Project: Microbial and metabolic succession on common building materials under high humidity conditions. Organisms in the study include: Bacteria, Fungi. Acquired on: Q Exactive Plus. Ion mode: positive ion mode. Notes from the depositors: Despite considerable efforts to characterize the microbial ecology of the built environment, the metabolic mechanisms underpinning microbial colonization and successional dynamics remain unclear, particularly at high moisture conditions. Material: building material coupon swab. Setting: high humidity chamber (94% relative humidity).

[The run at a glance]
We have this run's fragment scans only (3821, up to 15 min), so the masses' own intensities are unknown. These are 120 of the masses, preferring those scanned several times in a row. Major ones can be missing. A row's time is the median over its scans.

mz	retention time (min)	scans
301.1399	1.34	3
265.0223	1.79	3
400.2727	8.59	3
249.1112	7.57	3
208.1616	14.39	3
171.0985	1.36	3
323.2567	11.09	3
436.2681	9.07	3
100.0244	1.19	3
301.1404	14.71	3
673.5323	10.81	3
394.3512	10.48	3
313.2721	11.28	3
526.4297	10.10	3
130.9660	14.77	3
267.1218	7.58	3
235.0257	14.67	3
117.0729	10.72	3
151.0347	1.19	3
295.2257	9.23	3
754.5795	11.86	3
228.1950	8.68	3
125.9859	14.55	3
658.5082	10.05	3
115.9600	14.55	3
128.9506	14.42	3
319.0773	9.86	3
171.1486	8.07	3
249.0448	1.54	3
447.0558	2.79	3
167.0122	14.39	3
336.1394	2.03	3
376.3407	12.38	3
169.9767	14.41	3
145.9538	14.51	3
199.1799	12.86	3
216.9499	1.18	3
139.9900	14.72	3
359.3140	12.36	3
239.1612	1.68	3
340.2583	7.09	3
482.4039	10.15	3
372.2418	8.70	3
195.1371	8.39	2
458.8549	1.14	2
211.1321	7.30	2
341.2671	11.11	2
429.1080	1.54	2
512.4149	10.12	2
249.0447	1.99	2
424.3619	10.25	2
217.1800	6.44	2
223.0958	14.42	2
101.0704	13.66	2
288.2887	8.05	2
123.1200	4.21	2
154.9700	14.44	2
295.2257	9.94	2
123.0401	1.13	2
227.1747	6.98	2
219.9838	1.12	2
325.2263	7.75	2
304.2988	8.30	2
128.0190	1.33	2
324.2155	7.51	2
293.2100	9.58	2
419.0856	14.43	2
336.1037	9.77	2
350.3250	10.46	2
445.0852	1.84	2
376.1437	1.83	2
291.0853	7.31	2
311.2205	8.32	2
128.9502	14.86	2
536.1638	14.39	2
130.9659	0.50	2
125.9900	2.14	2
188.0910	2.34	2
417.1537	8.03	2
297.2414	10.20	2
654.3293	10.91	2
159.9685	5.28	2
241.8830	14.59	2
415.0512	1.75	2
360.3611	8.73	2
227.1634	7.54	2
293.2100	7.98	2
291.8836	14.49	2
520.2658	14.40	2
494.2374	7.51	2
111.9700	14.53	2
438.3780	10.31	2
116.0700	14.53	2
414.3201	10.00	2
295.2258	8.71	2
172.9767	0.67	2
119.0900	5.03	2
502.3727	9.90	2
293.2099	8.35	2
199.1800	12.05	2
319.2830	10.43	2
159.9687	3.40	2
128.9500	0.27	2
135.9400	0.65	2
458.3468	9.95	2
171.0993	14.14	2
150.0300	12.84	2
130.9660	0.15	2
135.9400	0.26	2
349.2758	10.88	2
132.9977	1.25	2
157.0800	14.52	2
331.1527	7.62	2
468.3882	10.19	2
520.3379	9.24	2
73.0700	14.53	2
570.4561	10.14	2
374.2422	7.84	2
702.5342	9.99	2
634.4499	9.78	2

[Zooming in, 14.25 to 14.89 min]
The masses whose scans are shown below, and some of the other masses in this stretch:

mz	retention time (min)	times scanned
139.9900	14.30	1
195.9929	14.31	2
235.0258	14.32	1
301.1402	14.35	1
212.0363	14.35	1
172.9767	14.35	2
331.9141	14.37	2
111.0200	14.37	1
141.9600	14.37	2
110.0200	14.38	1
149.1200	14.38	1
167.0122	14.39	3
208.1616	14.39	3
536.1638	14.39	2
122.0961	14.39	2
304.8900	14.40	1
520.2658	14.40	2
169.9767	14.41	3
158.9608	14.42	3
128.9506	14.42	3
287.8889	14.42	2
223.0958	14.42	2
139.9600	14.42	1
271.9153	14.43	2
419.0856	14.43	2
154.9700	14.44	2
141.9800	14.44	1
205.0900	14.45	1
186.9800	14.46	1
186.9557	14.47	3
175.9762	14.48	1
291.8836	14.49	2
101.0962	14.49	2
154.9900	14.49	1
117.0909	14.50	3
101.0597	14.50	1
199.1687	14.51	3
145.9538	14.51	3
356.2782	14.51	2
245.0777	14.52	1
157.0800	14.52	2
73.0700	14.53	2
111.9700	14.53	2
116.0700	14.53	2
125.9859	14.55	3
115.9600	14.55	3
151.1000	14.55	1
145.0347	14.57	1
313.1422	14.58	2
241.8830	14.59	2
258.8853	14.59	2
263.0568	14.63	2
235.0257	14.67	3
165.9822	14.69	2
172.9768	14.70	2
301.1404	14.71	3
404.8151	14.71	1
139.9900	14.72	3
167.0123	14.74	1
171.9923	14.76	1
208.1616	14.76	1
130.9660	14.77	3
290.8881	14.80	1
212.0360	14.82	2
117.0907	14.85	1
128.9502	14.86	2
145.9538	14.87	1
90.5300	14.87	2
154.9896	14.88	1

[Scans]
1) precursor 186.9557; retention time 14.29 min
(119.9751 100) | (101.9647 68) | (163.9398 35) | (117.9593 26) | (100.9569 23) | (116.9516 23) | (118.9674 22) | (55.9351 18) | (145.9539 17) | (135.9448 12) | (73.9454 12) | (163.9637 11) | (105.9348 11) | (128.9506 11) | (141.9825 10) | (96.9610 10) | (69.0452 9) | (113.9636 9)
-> Reads as inorganic or metal-containing ion. (p = 0.80)

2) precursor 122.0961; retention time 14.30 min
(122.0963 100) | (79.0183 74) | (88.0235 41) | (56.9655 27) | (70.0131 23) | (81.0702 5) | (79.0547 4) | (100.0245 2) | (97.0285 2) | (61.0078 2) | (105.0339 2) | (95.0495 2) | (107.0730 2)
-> Ion formula probably C8H12N+. The call may need more than this one scan. Some main peaks are unassigned, so the spectrum may be mixed.

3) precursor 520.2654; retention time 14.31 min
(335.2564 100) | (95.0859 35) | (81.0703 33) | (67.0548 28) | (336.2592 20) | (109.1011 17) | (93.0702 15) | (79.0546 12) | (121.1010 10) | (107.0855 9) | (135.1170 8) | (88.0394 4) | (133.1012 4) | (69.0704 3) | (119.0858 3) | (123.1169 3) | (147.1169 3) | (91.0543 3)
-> Composition C24H43NO9P+; not identified further. (p = 0.99). Likely class: Glycerophospholipids.
Peak assignments:
  m/z 335.2564 C21H35O3+
  m/z 135.1170 C10H15+
  m/z 121.1010 C9H13+
  m/z 109.1011 C8H13+
  m/z 107.0855 C8H11+
  m/z 95.0859 C7H11+
  m/z 93.0702 C7H9+
  m/z 81.0703 C6H9+
  m/z 79.0546 C6H7+
  m/z 67.0548 C5H7+

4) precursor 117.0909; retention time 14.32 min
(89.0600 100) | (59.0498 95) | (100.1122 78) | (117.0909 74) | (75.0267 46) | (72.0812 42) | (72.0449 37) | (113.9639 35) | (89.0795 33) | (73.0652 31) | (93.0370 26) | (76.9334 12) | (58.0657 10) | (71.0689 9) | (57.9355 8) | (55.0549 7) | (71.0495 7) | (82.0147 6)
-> Ion formula probably C6H13O2+.

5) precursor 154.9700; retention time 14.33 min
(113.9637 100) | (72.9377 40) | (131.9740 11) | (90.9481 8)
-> Reads as inorganic or metal-containing ion. (p = 0.80)

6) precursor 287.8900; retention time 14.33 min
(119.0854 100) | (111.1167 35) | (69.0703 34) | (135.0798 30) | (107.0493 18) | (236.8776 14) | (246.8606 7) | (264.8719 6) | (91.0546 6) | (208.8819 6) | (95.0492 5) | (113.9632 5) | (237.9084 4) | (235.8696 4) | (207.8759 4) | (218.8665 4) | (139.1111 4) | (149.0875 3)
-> Low-mass fragments fit 69.0703 C5H9+.

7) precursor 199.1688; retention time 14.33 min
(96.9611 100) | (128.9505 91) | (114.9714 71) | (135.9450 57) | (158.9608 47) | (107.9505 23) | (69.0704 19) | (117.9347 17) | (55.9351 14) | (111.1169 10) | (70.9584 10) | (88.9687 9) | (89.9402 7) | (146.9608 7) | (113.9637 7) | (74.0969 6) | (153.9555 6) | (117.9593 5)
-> Ion formula probably C12H23O2+. Some main peaks are unassigned, so the spectrum may be mixed.

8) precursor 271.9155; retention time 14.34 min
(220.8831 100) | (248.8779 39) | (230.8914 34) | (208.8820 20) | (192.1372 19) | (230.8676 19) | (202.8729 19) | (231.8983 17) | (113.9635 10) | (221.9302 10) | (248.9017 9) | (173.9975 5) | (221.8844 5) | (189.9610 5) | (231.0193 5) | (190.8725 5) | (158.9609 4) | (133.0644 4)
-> Reads as inorganic or metal-containing ion. (p = 0.80)

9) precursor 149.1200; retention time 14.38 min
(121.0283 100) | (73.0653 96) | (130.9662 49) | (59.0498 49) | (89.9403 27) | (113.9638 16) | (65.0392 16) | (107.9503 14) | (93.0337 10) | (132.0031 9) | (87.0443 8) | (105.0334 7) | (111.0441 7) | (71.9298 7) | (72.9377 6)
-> Unknown.

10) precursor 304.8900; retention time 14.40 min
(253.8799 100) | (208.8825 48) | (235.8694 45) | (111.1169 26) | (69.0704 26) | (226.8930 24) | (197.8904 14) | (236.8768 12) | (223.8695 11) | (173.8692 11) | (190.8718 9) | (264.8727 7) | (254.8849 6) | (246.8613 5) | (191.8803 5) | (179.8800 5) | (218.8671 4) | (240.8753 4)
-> Reads as inorganic or metal-containing ion. (p = 0.80)

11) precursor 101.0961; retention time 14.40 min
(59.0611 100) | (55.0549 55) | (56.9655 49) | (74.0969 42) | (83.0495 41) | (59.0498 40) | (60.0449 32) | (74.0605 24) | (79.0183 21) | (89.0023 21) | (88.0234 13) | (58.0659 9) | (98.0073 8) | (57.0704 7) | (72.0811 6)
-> Ion C6H13O+, likely [M+H]+ of C6H12O; structure open. Some main peaks are unassigned, so the spectrum may be mixed.

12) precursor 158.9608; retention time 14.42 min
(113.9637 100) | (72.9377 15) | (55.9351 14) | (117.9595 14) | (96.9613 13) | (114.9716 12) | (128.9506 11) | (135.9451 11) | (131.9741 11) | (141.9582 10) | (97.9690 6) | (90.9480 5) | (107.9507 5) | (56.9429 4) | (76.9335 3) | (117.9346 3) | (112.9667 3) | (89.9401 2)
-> Reads as inorganic or metal-containing ion. (p = 0.80)

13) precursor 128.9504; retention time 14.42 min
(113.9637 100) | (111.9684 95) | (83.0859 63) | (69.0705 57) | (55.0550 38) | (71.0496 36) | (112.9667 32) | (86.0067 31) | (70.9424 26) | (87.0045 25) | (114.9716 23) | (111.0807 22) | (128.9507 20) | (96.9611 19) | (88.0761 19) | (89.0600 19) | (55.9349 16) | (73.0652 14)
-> Not annotated.

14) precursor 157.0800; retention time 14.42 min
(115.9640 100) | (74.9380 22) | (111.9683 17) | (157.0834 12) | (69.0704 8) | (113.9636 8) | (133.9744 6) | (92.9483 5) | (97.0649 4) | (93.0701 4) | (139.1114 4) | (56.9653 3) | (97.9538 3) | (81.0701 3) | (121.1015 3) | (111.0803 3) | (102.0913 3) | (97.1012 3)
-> Reads as inorganic or metal-containing ion. A better scan would help confirm this. (p = 0.76)

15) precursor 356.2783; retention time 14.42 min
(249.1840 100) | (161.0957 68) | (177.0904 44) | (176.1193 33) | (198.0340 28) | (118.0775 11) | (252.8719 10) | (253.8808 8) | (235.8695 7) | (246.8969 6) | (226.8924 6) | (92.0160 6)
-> Tentative formulas, best first: C20H38NO4+, score 0.56. Assuming C20H38NO4+: peaks explained: 177.0904 C11H13O2+, 161.0957 C11H13O+.

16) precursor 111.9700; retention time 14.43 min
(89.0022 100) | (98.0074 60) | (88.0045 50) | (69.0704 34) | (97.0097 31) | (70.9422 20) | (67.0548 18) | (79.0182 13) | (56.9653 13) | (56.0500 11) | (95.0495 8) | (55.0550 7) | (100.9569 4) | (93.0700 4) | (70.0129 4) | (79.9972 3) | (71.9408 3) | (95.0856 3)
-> No annotation.

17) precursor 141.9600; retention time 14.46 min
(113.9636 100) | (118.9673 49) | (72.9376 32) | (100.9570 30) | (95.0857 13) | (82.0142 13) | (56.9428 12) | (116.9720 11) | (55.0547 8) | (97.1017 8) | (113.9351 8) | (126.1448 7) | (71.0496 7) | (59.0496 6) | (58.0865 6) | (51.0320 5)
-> No confident match or formula.

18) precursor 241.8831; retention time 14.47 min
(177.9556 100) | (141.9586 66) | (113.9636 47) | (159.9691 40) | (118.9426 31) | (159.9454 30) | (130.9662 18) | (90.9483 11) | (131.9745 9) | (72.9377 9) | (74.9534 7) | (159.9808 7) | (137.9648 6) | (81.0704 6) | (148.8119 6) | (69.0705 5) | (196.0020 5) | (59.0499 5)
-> Reads as inorganic or metal-containing ion. (p = 0.80)

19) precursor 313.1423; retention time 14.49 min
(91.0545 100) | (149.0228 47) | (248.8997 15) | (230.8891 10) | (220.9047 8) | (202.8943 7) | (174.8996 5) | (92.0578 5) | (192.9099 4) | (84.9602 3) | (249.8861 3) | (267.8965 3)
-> [M+H]+ of C19H20O4; a weak lead is Benzyl butyl phthalate, CCCCOC(=O)c1ccccc1C(=O)OCc1ccccc1 or something close to it. (p = 0.67).
Peak assignments:
  m/z 149.0228 C8H5O3+
  m/z 91.0545 C7H7+

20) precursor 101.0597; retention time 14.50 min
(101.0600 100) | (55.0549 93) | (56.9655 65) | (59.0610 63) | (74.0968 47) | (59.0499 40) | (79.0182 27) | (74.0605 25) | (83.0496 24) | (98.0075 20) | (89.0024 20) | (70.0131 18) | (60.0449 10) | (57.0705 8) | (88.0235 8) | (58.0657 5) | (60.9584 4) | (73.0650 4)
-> Likely 5-valerolactone, O=C1CCCCO1 or a close isomer (C5H8O2, [M+H]+).

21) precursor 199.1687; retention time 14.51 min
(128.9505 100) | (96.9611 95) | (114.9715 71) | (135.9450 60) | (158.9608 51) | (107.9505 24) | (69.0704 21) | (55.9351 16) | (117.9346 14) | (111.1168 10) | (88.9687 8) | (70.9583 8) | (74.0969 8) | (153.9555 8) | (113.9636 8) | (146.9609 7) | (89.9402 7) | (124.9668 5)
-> Ion formula probably C12H23O2+. Some main peaks are unassigned, so the spectrum may be mixed.

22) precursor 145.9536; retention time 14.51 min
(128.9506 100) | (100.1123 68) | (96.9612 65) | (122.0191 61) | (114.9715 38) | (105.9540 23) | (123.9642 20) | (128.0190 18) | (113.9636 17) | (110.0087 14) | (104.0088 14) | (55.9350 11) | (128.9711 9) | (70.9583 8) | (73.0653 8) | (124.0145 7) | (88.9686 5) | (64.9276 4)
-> Likely chromium adduct ion: CrCH4NO4+. (p = 0.53)

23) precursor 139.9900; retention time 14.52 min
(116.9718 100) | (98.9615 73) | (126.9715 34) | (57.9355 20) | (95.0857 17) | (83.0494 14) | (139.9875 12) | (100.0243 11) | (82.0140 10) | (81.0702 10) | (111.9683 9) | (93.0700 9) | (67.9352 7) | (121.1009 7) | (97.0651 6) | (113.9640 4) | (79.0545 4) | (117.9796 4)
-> No confident match or formula.

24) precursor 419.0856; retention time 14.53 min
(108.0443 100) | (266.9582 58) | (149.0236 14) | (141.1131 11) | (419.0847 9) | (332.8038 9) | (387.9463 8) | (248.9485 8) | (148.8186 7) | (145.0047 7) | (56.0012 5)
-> Reads as inorganic or metal-containing ion. A better scan would help confirm this. (p = 0.78)

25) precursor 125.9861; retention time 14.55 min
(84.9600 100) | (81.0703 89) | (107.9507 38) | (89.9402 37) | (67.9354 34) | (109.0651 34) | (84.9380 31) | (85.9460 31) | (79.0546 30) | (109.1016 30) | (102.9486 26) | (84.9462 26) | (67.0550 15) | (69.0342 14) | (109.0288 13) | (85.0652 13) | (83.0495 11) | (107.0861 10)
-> Likely calcium adduct ion: CaC3H4NO2+. A better scan would help confirm this. (p = 0.77)

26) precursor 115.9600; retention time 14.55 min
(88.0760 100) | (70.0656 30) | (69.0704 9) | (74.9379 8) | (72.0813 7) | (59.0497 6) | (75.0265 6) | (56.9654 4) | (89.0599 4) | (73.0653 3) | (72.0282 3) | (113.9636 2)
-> Not annotated.

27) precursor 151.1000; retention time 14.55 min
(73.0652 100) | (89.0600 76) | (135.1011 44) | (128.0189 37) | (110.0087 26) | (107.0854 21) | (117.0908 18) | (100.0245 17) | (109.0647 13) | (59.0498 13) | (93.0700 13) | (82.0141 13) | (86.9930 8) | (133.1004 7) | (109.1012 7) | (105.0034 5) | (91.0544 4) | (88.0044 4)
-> Low-mass fragments fit 109.1012 C8H13+, 109.0647 C7H9O+, 107.0854 C8H11+, 93.0700 C7H9+.

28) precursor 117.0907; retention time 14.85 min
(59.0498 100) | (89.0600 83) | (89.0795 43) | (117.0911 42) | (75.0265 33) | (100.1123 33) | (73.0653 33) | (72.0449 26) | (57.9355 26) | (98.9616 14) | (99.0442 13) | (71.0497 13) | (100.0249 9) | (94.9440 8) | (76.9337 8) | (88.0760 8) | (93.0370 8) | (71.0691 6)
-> Composition C6H13O2+; not identified further. (p = 0.96).
Peak assignments:
  m/z 117.0911 precursor
  m/z 89.0600 C4H9O2+ (C2H4 lost)
  m/z 73.0653 C4H9O+ (C2H4O lost)
  m/z 71.0497 C4H7O+ (C2H6O lost)
  m/z 59.0498 C3H7O+ (C3H6O lost)

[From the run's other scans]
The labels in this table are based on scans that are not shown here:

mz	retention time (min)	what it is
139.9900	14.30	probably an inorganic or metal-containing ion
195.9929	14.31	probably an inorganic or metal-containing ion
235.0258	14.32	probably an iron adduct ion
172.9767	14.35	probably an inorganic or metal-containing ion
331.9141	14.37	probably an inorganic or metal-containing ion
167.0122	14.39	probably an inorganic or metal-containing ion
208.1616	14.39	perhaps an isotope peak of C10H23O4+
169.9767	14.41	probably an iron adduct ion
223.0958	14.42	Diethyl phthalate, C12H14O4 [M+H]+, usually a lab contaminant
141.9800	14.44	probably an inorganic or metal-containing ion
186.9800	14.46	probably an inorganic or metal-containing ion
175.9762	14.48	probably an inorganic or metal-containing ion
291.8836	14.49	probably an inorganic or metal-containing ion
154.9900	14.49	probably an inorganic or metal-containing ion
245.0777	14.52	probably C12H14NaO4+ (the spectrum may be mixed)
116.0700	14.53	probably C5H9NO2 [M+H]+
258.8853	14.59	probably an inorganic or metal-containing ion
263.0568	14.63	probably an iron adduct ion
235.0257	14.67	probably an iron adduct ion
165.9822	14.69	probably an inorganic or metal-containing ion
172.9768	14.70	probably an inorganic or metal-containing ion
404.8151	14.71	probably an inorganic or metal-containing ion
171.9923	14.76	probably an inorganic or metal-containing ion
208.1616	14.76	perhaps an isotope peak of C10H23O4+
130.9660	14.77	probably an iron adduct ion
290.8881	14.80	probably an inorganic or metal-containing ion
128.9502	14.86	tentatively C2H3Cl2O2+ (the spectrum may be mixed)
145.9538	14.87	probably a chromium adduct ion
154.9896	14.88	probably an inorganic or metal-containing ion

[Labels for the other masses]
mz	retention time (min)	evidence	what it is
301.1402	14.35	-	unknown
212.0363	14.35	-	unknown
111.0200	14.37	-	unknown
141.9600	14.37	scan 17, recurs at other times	unknown (perhaps background, or a peak's tail)
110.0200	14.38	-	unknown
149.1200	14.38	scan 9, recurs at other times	unknown (perhaps background, or a peak's tail)
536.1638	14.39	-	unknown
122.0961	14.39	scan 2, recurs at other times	tentatively C8H12N+ (the spectrum may be mixed) (perhaps background, or a peak's tail)
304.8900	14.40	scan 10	probably an inorganic or metal-containing ion
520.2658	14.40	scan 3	C24H43NO9P+
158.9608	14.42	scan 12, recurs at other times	probably an inorganic or metal-containing ion (perhaps background, or a peak's tail)
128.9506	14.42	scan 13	unknown
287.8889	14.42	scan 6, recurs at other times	unknown (perhaps background, or a peak's tail)
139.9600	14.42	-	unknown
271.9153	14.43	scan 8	probably an inorganic or metal-containing ion
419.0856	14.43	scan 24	probably an inorganic or metal-containing ion
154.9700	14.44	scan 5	probably an inorganic or metal-containing ion
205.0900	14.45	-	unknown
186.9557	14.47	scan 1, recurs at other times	probably an inorganic or metal-containing ion (perhaps background, or a peak's tail)
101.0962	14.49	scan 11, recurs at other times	probably C6H12O [M+H]+ (the spectrum may be mixed) (perhaps background, or a peak's tail)
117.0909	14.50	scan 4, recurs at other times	tentatively C6H13O2+ (perhaps background, or a peak's tail)
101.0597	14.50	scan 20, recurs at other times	likely 5-valerolactone or an isomer, C5H8O2 [M+H]+ (perhaps background, or a peak's tail)
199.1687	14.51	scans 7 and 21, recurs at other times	tentatively C12H23O2+ (the spectrum may be mixed) (perhaps background, or a peak's tail)
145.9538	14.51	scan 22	probably a chromium adduct ion
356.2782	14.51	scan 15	unknown
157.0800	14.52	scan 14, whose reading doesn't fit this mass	unknown
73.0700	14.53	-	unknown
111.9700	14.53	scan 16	unknown
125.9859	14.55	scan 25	probably a calcium adduct ion
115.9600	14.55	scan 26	unknown
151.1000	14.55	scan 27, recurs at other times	unknown (perhaps background, or a peak's tail)
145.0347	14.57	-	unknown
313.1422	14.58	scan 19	tentatively Benzyl butyl phthalate or an isomer, C19H20O4 [M+H]+, usually a lab contaminant
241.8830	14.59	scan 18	probably an inorganic or metal-containing ion
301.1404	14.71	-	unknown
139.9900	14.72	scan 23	unknown
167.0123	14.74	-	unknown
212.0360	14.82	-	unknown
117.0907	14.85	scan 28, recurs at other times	C6H13O2+ (perhaps background, or a peak's tail)
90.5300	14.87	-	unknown